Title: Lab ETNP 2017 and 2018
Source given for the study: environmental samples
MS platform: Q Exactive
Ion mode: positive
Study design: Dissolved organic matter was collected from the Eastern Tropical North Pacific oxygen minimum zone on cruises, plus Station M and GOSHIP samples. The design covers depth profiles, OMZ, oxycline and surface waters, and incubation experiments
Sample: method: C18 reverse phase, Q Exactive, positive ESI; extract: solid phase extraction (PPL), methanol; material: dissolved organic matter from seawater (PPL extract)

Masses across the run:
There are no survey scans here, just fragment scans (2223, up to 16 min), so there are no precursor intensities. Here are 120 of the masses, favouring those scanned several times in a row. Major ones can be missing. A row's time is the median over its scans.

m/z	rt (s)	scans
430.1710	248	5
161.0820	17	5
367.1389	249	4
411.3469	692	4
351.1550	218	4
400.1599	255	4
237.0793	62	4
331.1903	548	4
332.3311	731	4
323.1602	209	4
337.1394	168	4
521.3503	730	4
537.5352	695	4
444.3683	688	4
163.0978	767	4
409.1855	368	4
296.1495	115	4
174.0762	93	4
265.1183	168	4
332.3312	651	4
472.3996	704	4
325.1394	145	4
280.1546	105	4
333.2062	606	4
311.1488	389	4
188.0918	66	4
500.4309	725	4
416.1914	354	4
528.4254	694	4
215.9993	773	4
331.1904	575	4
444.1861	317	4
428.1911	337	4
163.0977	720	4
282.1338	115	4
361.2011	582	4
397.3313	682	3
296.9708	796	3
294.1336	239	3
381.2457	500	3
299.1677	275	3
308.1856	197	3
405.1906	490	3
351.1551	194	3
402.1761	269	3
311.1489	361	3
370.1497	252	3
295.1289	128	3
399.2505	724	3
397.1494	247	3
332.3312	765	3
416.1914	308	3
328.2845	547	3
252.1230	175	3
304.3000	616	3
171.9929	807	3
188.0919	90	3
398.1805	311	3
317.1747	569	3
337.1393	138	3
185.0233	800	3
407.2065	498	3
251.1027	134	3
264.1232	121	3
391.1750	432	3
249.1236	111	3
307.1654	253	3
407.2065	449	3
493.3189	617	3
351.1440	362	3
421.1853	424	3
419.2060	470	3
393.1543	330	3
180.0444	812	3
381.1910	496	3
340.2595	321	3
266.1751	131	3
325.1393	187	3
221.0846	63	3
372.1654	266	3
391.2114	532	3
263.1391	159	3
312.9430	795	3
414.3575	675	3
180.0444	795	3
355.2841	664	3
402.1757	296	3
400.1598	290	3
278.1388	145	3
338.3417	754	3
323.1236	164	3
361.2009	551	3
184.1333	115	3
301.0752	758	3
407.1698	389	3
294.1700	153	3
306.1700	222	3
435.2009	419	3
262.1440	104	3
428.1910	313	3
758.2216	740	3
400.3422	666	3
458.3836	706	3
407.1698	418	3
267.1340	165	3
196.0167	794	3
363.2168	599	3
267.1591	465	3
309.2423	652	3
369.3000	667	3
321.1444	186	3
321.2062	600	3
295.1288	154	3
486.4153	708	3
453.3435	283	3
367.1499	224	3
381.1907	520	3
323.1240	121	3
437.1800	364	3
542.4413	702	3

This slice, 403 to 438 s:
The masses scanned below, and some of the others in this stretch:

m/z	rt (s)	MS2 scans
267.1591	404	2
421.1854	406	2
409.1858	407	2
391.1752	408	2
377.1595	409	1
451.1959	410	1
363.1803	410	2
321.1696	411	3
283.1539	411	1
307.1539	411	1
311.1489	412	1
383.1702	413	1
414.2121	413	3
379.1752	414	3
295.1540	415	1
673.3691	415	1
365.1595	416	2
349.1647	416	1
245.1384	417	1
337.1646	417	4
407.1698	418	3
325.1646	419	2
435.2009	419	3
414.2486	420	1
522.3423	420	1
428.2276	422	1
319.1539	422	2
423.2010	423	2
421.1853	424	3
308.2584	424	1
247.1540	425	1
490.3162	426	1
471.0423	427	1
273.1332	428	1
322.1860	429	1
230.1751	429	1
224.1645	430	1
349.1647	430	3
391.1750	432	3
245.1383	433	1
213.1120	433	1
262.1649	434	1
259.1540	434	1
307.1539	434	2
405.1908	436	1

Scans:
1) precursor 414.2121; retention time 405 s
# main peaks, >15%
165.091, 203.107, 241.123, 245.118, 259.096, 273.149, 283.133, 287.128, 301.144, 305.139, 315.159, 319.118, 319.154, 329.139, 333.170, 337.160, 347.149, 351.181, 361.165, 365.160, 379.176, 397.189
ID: Ion C20H32NO8+, likely [M+NH4]+ of C20H28O8; structure open.
Peaks:
  379.176: C20H27O7+ (loss of H2O + NH3)
  365.160: C19H25O7+
  361.165: C20H25O6+ (loss of 2 H2O + NH3)
  351.181: C19H27O6+ (loss of CH5NO2)
  347.149: C19H23O6+
  333.170: C19H25O5+
  329.139: C19H21O5+
  319.154: C18H23O5+
  319.118: C17H19O6+
  315.159: C19H23O4+
  305.139: C17H21O5+
  301.144: C18H21O4+
  287.128: C17H19O4+
  283.133: C18H19O3+
  273.149: C17H21O3+
  203.107: C13H15O2+
  165.091: C10H13O2+

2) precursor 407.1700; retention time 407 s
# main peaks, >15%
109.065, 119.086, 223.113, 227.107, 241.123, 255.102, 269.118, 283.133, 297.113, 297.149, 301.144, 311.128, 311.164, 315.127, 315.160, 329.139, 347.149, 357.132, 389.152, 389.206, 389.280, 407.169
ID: Ion C21H27O8+, likely [M+H]+ of C21H26O8; structure open.
Ranked candidates for C21H26O8 [M+H]+:
  0.37 Ailantinol A, COC(=O)C(C)C1CC(=O)OC2CC3C(C)=CC(=O)C(O)C3(C)C3C(=O)OCC213
  0.04 COC(=O)CC1C(C)C(=O)OC2CC3C(C)=CC(=O)C(O)C3(C)C3C(=O)OCC213
  0.59 none of these
Peaks:
  407.169: C21H27O8+ precursor
  357.132: C20H21O6+
  347.149: C19H23O6+ (loss of C2H4O2)
  329.139: C19H21O5+ (loss of C2H6O3)
  315.160: C19H23O4+ (loss of C2H4O4)
  311.164: C20H23O3+ (loss of CH4O5)
  311.128: C19H19O4+
  301.144: C18H21O4+
  297.149: C19H21O3+
  297.113: C18H17O4+
  283.133: C18H19O3+
  269.118: C17H17O3+
  255.102: C16H15O3+
  241.123: C16H17O2+
  227.107: C15H15O2+
  223.113: C16H15O+
  119.086: C9H11+
  109.065: C7H9O+

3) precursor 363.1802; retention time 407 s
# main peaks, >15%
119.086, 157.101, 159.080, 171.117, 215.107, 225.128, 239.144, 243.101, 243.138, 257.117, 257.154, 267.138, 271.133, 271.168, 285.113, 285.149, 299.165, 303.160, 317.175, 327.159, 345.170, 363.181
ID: Ion formula C20H27O6+; adduct and structure open.
Peaks:
  363.181: C20H27O6+ precursor
  345.170: C20H25O5+ (loss of H2O)
  327.159: C20H23O4+ (loss of 2 H2O)
  317.175: C19H25O4+ (loss of CH2O2)
  303.160: C18H23O4+ (loss of C2H4O2)
  299.165: C19H23O3+ (loss of CH2O2 + H2O)
  285.149: C18H21O3+ (loss of C2H6O3)
  285.113: C17H17O4+
  271.133: C17H19O3+ (loss of C3H8O3)
  267.138: C18H19O2+
  257.154: C17H21O2+
  257.117: C16H17O3+
  243.138: C16H19O2+
  243.101: C15H15O3+
  239.144: C17H19O+
  225.128: C16H17O+
  215.107: C14H15O2+
  171.117: C13H15+
  159.080: C11H11O+
  157.101: C12H13+
  119.086: C9H11+

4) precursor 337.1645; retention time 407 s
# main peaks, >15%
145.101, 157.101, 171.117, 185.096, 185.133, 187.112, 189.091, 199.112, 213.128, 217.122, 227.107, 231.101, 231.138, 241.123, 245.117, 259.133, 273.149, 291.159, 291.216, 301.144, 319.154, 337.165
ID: Ion C18H25O6+, likely [M+H]+ of C18H24O6; structure open.
Peaks:
  337.165: C18H25O6+ precursor
  319.154: C18H23O5+ (loss of H2O)
  301.144: C18H21O4+ (loss of 2 H2O)
  291.159: C17H23O4+ (loss of CH2O2)
  273.149: C17H21O3+ (loss of CH2O2 + H2O)
  259.133: C16H19O3+ (loss of C2H6O3)
  245.117: C15H17O3+ (loss of C3H8O3)
  241.123: C16H17O2+
  231.138: C15H19O2+
  231.101: C14H15O3+
  227.107: C15H15O2+
  217.122: C14H17O2+
  213.128: C15H17O+
  199.112: C14H15O+
  189.091: C12H13O2+
  187.112: C13H15O+
  185.133: C14H17+
  185.096: C13H13O+
  171.117: C13H15+
  157.101: C12H13+
  145.101: C11H13+

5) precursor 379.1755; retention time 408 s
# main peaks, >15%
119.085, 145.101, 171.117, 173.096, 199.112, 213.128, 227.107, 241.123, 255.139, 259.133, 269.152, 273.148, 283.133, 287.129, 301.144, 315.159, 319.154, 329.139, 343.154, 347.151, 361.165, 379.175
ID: Ion formula C20H27O7+; adduct and structure open.
Peaks:
  379.175: C20H27O7+ precursor
  361.165: C20H25O6+ (loss of H2O)
  343.154: C20H23O5+ (loss of 2 H2O)
  329.139: C19H21O5+
  319.154: C18H23O5+ (loss of C2H4O2)
  315.159: C19H23O4+ (loss of CH2O2 + H2O)
  301.144: C18H21O4+ (loss of C2H6O3)
  287.129: C17H19O4+ (loss of C3H8O3)
  283.133: C18H19O3+
  273.148: C17H21O3+
  259.133: C16H19O3+
  255.139: C17H19O2+
  241.123: C16H17O2+
  227.107: C15H15O2+
  213.128: C15H17O+
  199.112: C14H15O+
  173.096: C12H13O+
  171.117: C13H15+
  145.101: C11H13+
  119.085: C9H11+

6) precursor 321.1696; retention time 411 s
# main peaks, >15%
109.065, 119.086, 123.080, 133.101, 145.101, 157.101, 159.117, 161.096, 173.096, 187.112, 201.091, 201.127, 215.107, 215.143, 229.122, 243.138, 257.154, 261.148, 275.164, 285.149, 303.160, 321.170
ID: Ion C18H25O5+, likely [M+H]+ of C18H24O5; structure open.
Peaks:
  321.170: C18H25O5+ precursor
  303.160: C18H23O4+ (loss of H2O)
  285.149: C18H21O3+ (loss of 2 H2O)
  275.164: C17H23O3+ (loss of CH2O2)
  261.148: C16H21O3+ (loss of C2H4O2)
  257.154: C17H21O2+ (loss of CH2O2 + H2O)
  243.138: C16H19O2+ (loss of C2H6O3)
  229.122: C15H17O2+ (loss of C3H8O3)
  215.143: C15H19O+
  215.107: C14H15O2+
  201.127: C14H17O+
  201.091: C13H13O2+
  187.112: C13H15O+
  173.096: C12H13O+
  161.096: C11H13O+
  159.117: C12H15+
  157.101: C12H13+
  145.101: C11H13+
  133.101: C10H13+
  123.080: C8H11O+
  119.086: C9H11+
  109.065: C7H9O+

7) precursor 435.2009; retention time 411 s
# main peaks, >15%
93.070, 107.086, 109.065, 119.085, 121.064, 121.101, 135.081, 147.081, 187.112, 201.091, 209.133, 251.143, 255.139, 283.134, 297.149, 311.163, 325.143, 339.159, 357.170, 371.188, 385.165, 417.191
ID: Ion C23H31O8+, likely [M+H]+ of C23H30O8; structure open.
Peaks:
  417.191: C23H29O7+ (loss of H2O)
  385.165: C22H25O6+
  357.170: C21H25O5+ (loss of C2H6O3)
  339.159: C21H23O4+
  325.143: C20H21O4+
  311.163: C20H23O3+
  297.149: C19H21O3+
  255.139: C17H19O2+
  251.143: C18H19O+
  209.133: C16H17+
  201.091: C13H13O2+
  187.112: C13H15O+
  147.081: C10H11O+
  135.081: C9H11O+
  121.101: C9H13+
  121.064: C8H9O+
  119.085: C9H11+
  109.065: C7H9O+
  107.086: C8H11+
  93.070: C7H9+

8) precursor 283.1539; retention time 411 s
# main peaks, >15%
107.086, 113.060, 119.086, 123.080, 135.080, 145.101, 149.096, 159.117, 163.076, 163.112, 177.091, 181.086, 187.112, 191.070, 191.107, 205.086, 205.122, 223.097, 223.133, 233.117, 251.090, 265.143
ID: Ion formula C15H23O5+; adduct and structure open. This scan alone may not settle the call.
Peaks:
  265.143: C15H21O4+ (loss of H2O)
  233.117: C14H17O3+
  223.133: C13H19O3+ (loss of C2H4O2)
  223.097: C12H15O4+ (loss of C3H8O)
  205.122: C13H17O2+ (loss of C2H6O3)
  205.086: C12H13O3+
  191.107: C12H15O2+ (loss of C3H8O3)
  187.112: C13H15O+
  181.086: C10H13O3+
  177.091: C11H13O2+
  163.112: C11H15O+
  163.076: C10H11O2+
  159.117: C12H15+
  149.096: C10H13O+
  145.101: C11H13+
  135.080: C9H11O+
  123.080: C8H11O+
  119.086: C9H11+
  113.060: C6H9O2+
  107.086: C8H11+

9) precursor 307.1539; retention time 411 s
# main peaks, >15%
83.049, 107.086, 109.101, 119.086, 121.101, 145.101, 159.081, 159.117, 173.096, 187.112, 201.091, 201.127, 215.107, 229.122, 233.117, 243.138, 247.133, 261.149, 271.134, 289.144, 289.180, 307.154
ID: Ion formula C17H23O5+; adduct and structure open.
Peaks:
  307.154: C17H23O5+ precursor
  289.144: C17H21O4+ (loss of H2O)
  271.134: C17H19O3+ (loss of 2 H2O)
  261.149: C16H21O3+ (loss of CH2O2)
  247.133: C15H19O3+ (loss of C2H4O2)
  243.138: C16H19O2+ (loss of CH2O2 + H2O)
  233.117: C14H17O3+ (loss of C3H6O2)
  229.122: C15H17O2+ (loss of C2H6O3)
  215.107: C14H15O2+ (loss of C3H8O3)
  201.127: C14H17O+
  201.091: C13H13O2+
  187.112: C13H15O+
  173.096: C12H13O+
  159.117: C12H15+
  159.081: C11H11O+
  145.101: C11H13+
  121.101: C9H13+
  119.086: C9H11+
  109.101: C8H13+
  107.086: C8H11+
  83.049: C5H7O+

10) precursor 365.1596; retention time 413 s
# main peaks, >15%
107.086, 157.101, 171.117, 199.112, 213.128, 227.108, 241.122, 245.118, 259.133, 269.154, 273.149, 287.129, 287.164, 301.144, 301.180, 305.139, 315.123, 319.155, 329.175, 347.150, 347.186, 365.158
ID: Ion formula C19H25O7+; adduct and structure open.
Peaks:
  365.158: C19H25O7+ precursor
  347.150: C19H23O6+ (loss of H2O)
  319.155: C18H23O5+ (loss of CH2O2)
  315.123: C18H19O5+
  305.139: C17H21O5+ (loss of C2H4O2)
  301.144: C18H21O4+ (loss of CH2O2 + H2O)
  287.164: C18H23O3+ (loss of CH2O4)
  287.129: C17H19O4+ (loss of C2H6O3)
  273.149: C17H21O3+ (loss of C2H4O4)
  269.154: C18H21O2+ (loss of CH4O5)
  259.133: C16H19O3+
  245.118: C15H17O3+
  241.122: C16H17O2+
  227.108: C15H15O2+
  213.128: C15H17O+
  199.112: C14H15O+
  171.117: C13H15+
  157.101: C12H13+
  107.086: C8H11+

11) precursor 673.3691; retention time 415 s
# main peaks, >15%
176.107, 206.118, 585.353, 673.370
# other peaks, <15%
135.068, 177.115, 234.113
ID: Candidate ion formulas, none certain: C36H53N2O10+ 0.27.

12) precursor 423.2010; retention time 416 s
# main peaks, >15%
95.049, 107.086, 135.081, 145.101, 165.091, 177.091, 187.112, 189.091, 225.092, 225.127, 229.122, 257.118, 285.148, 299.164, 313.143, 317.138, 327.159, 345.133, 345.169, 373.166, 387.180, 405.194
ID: Tentative composition C22H31O8+.
Peaks:
  387.180: C22H27O6+ (loss of 2 H2O)
  373.166: C21H25O6+
  345.169: C20H25O5+ (loss of C2H6O3)
  345.133: C19H21O6+
  327.159: C20H23O4+
  317.138: C18H21O5+
  313.143: C19H21O4+
  299.164: C19H23O3+
  285.148: C18H21O3+
  257.118: C16H17O3+
  229.122: C15H17O2+
  225.127: C16H17O+
  225.092: C15H13O2+
  189.091: C12H13O2+
  187.112: C13H15O+
  177.091: C11H13O2+
  165.091: C10H13O2+
  145.101: C11H13+
  135.081: C9H11O+
  107.086: C8H11+
  95.049: C6H7O+

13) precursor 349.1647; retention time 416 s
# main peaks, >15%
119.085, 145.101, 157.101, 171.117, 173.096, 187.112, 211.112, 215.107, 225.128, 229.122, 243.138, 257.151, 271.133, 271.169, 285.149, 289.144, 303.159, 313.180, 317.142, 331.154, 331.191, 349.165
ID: Ion C19H25O6+, likely [M+H]+ of C19H24O6; structure open.
Peaks:
  349.165: C19H25O6+ precursor
  331.154: C19H23O5+ (loss of H2O)
  303.159: C18H23O4+ (loss of CH2O2)
  289.144: C17H21O4+ (loss of C2H4O2)
  285.149: C18H21O3+ (loss of CH2O2 + H2O)
  271.169: C18H23O2+ (loss of CH2O4)
  271.133: C17H19O3+ (loss of C2H6O3)
  243.138: C16H19O2+
  229.122: C15H17O2+
  225.128: C16H17O+
  215.107: C14H15O2+
  211.112: C15H15O+
  187.112: C13H15O+
  173.096: C12H13O+
  171.117: C13H15+
  157.101: C12H13+
  145.101: C11H13+
  119.085: C9H11+

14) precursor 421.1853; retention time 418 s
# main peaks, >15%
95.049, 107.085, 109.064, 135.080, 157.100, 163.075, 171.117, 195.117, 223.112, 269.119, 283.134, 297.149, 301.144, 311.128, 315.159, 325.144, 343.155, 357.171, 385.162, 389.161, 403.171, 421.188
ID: Ion C22H29O8+, likely [M+H]+ of C22H28O8; structure open.
Peaks:
  421.188: C22H29O8+ precursor
  343.155: C20H23O5+ (loss of C2H6O3)
  325.144: C20H21O4+
  315.159: C19H23O4+
  311.128: C19H19O4+
  301.144: C18H21O4+
  297.149: C19H21O3+
  283.134: C18H19O3+
  223.112: C16H15O+
  195.117: C15H15+
  171.117: C13H15+
  163.075: C10H11O2+
  157.100: C12H13+
  135.080: C9H11O+
  109.064: C7H9O+
  107.085: C8H11+
  95.049: C6H7O+

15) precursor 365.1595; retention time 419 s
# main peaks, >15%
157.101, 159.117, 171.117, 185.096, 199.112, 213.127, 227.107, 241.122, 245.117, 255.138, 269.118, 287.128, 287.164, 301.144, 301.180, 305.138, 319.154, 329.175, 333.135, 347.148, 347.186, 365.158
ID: Ion C19H25O7+, likely [M+H]+ of C19H24O7; structure open.
Peaks:
  365.158: C19H25O7+ precursor
  347.148: C19H23O6+ (loss of H2O)
  319.154: C18H23O5+ (loss of CH2O2)
  305.138: C17H21O5+ (loss of C2H4O2)
  301.144: C18H21O4+ (loss of CH2O2 + H2O)
  287.164: C18H23O3+ (loss of CH2O4)
  287.128: C17H19O4+ (loss of C2H6O3)
  269.118: C17H17O3+
  255.138: C17H19O2+
  245.117: C15H17O3+
  241.122: C16H17O2+
  227.107: C15H15O2+
  213.127: C15H17O+
  199.112: C14H15O+
  185.096: C13H13O+
  171.117: C13H15+
  159.117: C12H15+
  157.101: C12H13+

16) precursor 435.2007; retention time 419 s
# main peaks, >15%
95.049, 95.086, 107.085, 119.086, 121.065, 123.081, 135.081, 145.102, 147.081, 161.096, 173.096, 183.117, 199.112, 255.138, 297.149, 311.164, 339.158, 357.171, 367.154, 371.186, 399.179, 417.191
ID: Tentative composition C23H31O8+.
Peaks:
  417.191: C23H29O7+ (loss of H2O)
  371.186: C22H27O5+ (loss of CH2O2 + H2O)
  367.154: C22H23O5+
  339.158: C21H23O4+
  311.164: C20H23O3+
  297.149: C19H21O3+
  255.138: C17H19O2+
  199.112: C14H15O+
  183.117: C14H15+
  173.096: C12H13O+
  161.096: C11H13O+
  147.081: C10H11O+
  145.102: C11H13+
  135.081: C9H11O+
  123.081: C8H11O+
  121.065: C8H9O+
  119.086: C9H11+
  107.085: C8H11+
  95.086: C7H11+
  95.049: C6H7O+

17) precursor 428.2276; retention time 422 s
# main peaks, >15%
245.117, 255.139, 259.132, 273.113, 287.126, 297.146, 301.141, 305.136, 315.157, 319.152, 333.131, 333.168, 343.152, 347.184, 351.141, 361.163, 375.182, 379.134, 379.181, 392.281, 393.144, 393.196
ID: Tentative composition C21H34NO8+. This ion alone may not settle the call.

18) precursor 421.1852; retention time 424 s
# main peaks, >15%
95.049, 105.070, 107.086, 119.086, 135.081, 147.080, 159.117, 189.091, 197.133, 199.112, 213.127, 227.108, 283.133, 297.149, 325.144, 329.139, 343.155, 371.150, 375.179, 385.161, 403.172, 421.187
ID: Ion C22H29O8+, likely [M+H]+ of C22H28O8; structure open.
Peaks:
  421.187: C22H29O8+ precursor
  375.179: C21H27O6+ (loss of CH2O2)
  371.150: C21H23O6+
  343.155: C20H23O5+ (loss of C2H6O3)
  329.139: C19H21O5+ (loss of C3H8O3)
  325.144: C20H21O4+
  297.149: C19H21O3+
  283.133: C18H19O3+
  227.108: C15H15O2+
  213.127: C15H17O+
  199.112: C14H15O+
  197.133: C15H17+
  189.091: C12H13O2+
  159.117: C12H15+
  147.080: C10H11O+
  135.081: C9H11O+
  119.086: C9H11+
  107.086: C8H11+
  105.070: C8H9+
  95.049: C6H7O+

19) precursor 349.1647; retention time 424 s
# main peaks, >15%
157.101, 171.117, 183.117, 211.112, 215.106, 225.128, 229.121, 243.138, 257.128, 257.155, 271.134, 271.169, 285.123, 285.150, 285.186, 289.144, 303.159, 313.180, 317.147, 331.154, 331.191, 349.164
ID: Ion C19H25O6+, likely [M+H]+ of C19H24O6; structure open.
Peaks:
  349.164: C19H25O6+ precursor
  331.154: C19H23O5+ (loss of H2O)
  303.159: C18H23O4+ (loss of CH2O2)
  289.144: C17H21O4+ (loss of C2H4O2)
  271.169: C18H23O2+ (loss of CH2O4)
  271.134: C17H19O3+ (loss of C2H6O3)
  257.155: C17H21O2+ (loss of C2H4O4)
  243.138: C16H19O2+
  225.128: C16H17O+
  215.106: C14H15O2+
  211.112: C15H15O+
  183.117: C14H15+
  171.117: C13H15+
  157.101: C12H13+

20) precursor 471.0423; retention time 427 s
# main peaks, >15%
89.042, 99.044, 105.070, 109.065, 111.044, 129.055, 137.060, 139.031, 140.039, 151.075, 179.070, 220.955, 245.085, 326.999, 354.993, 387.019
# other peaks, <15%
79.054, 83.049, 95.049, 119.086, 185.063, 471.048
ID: Fragments with one fitting formula: 151.075 C9H11O2+, 137.060 C8H9O2+, 129.055 C6H9O3+, 119.086 C9H11+, 111.044 C6H7O2+, 109.065 C7H9O+, 105.070 C8H9+, 99.044 C5H7O2+, 95.049 C6H7O+, 83.049 C5H7O+, 79.054 C6H7+.

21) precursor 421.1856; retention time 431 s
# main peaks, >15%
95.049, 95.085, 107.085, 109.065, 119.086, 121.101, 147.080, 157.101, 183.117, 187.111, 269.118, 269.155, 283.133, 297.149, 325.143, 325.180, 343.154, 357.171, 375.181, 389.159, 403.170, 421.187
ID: Ion C22H29O8+, likely [M+H]+ of C22H28O8; structure open.
Peaks:
  421.187: C22H29O8+ precursor
  389.159: C21H25O7+ (loss of CH4O)
  375.181: C21H27O6+ (loss of CH2O2)
  357.171: C21H25O5+ (loss of CH2O2 + H2O)
  343.154: C20H23O5+ (loss of C2H6O3)
  325.180: C21H25O3+ (loss of CH4O5)
  325.143: C20H21O4+
  297.149: C19H21O3+
  283.133: C18H19O3+
  269.155: C18H21O2+
  269.118: C17H17O3+
  187.111: C13H15O+
  183.117: C14H15+
  157.101: C12H13+
  147.080: C10H11O+
  121.101: C9H13+
  119.086: C9H11+
  109.065: C7H9O+
  107.085: C8H11+
  95.085: C7H11+
  95.049: C6H7O+

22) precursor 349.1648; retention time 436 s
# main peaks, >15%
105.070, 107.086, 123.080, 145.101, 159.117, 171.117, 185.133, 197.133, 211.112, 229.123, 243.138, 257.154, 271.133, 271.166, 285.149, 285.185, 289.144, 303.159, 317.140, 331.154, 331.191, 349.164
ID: Ion C19H25O6+, likely [M+H]+ of C19H24O6; structure open.
Peaks:
  349.164: C19H25O6+ precursor
  331.154: C19H23O5+ (loss of H2O)
  303.159: C18H23O4+ (loss of CH2O2)
  289.144: C17H21O4+ (loss of C2H4O2)
  285.149: C18H21O3+ (loss of CH2O2 + H2O)
  271.133: C17H19O3+ (loss of C2H6O3)
  257.154: C17H21O2+ (loss of C2H4O4)
  243.138: C16H19O2+
  229.123: C15H17O2+
  211.112: C15H15O+
  197.133: C15H17+
  185.133: C14H17+
  171.117: C13H15+
  159.117: C12H15+
  145.101: C11H13+
  123.080: C8H11O+
  107.086: C8H11+
  105.070: C8H9+

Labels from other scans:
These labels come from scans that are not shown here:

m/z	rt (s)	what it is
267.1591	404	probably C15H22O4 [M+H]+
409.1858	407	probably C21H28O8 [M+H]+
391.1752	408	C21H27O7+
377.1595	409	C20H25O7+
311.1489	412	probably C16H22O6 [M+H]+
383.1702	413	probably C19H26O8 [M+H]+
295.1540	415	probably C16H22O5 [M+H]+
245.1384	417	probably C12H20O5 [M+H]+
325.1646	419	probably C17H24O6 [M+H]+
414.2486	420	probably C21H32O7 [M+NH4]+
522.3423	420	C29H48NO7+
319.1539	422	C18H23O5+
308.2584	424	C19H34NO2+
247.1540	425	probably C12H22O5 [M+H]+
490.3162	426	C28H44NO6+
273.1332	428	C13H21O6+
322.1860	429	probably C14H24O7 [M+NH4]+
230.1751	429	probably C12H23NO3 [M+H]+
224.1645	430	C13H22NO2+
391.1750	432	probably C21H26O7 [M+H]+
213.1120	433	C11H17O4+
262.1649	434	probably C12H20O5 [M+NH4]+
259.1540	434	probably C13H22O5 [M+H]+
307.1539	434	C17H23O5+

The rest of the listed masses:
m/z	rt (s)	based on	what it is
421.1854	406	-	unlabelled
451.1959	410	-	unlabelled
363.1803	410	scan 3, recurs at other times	C20H27O6+ (perhaps background, or a peak's tail)
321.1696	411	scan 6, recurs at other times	probably C18H24O5 [M+H]+ (perhaps background, or a peak's tail)
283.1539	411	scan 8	probably C15H23O5+
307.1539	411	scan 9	C17H23O5+
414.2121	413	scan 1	probably C20H28O8 [M+NH4]+
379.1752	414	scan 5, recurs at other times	C20H27O7+ (perhaps background, or a peak's tail)
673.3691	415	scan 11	unlabelled
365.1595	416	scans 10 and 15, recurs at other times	probably C19H24O7 [M+H]+ (perhaps background, or a peak's tail)
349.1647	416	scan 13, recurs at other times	probably C19H24O6 [M+H]+ (perhaps background, or a peak's tail)
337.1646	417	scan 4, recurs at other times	probably C18H24O6 [M+H]+ (perhaps background, or a peak's tail)
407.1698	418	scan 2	probably C21H26O8 [M+H]+
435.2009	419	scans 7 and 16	probably C23H30O8 [M+H]+
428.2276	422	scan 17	tentatively C21H34NO8+
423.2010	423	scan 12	tentatively C22H31O8+
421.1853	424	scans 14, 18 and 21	probably C22H28O8 [M+H]+
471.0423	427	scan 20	unlabelled
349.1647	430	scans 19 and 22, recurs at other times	probably C19H24O6 [M+H]+ (perhaps background, or a peak's tail)
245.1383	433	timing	probably [M+H]+ of the molecule that gives 262.1649 (C12H20O5)
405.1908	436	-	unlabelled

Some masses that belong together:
- At 434 s, 2 masses probably come from one molecule, C12H20O5: 262.1649 [M+NH4]+ and 245.1383 [M+H]+.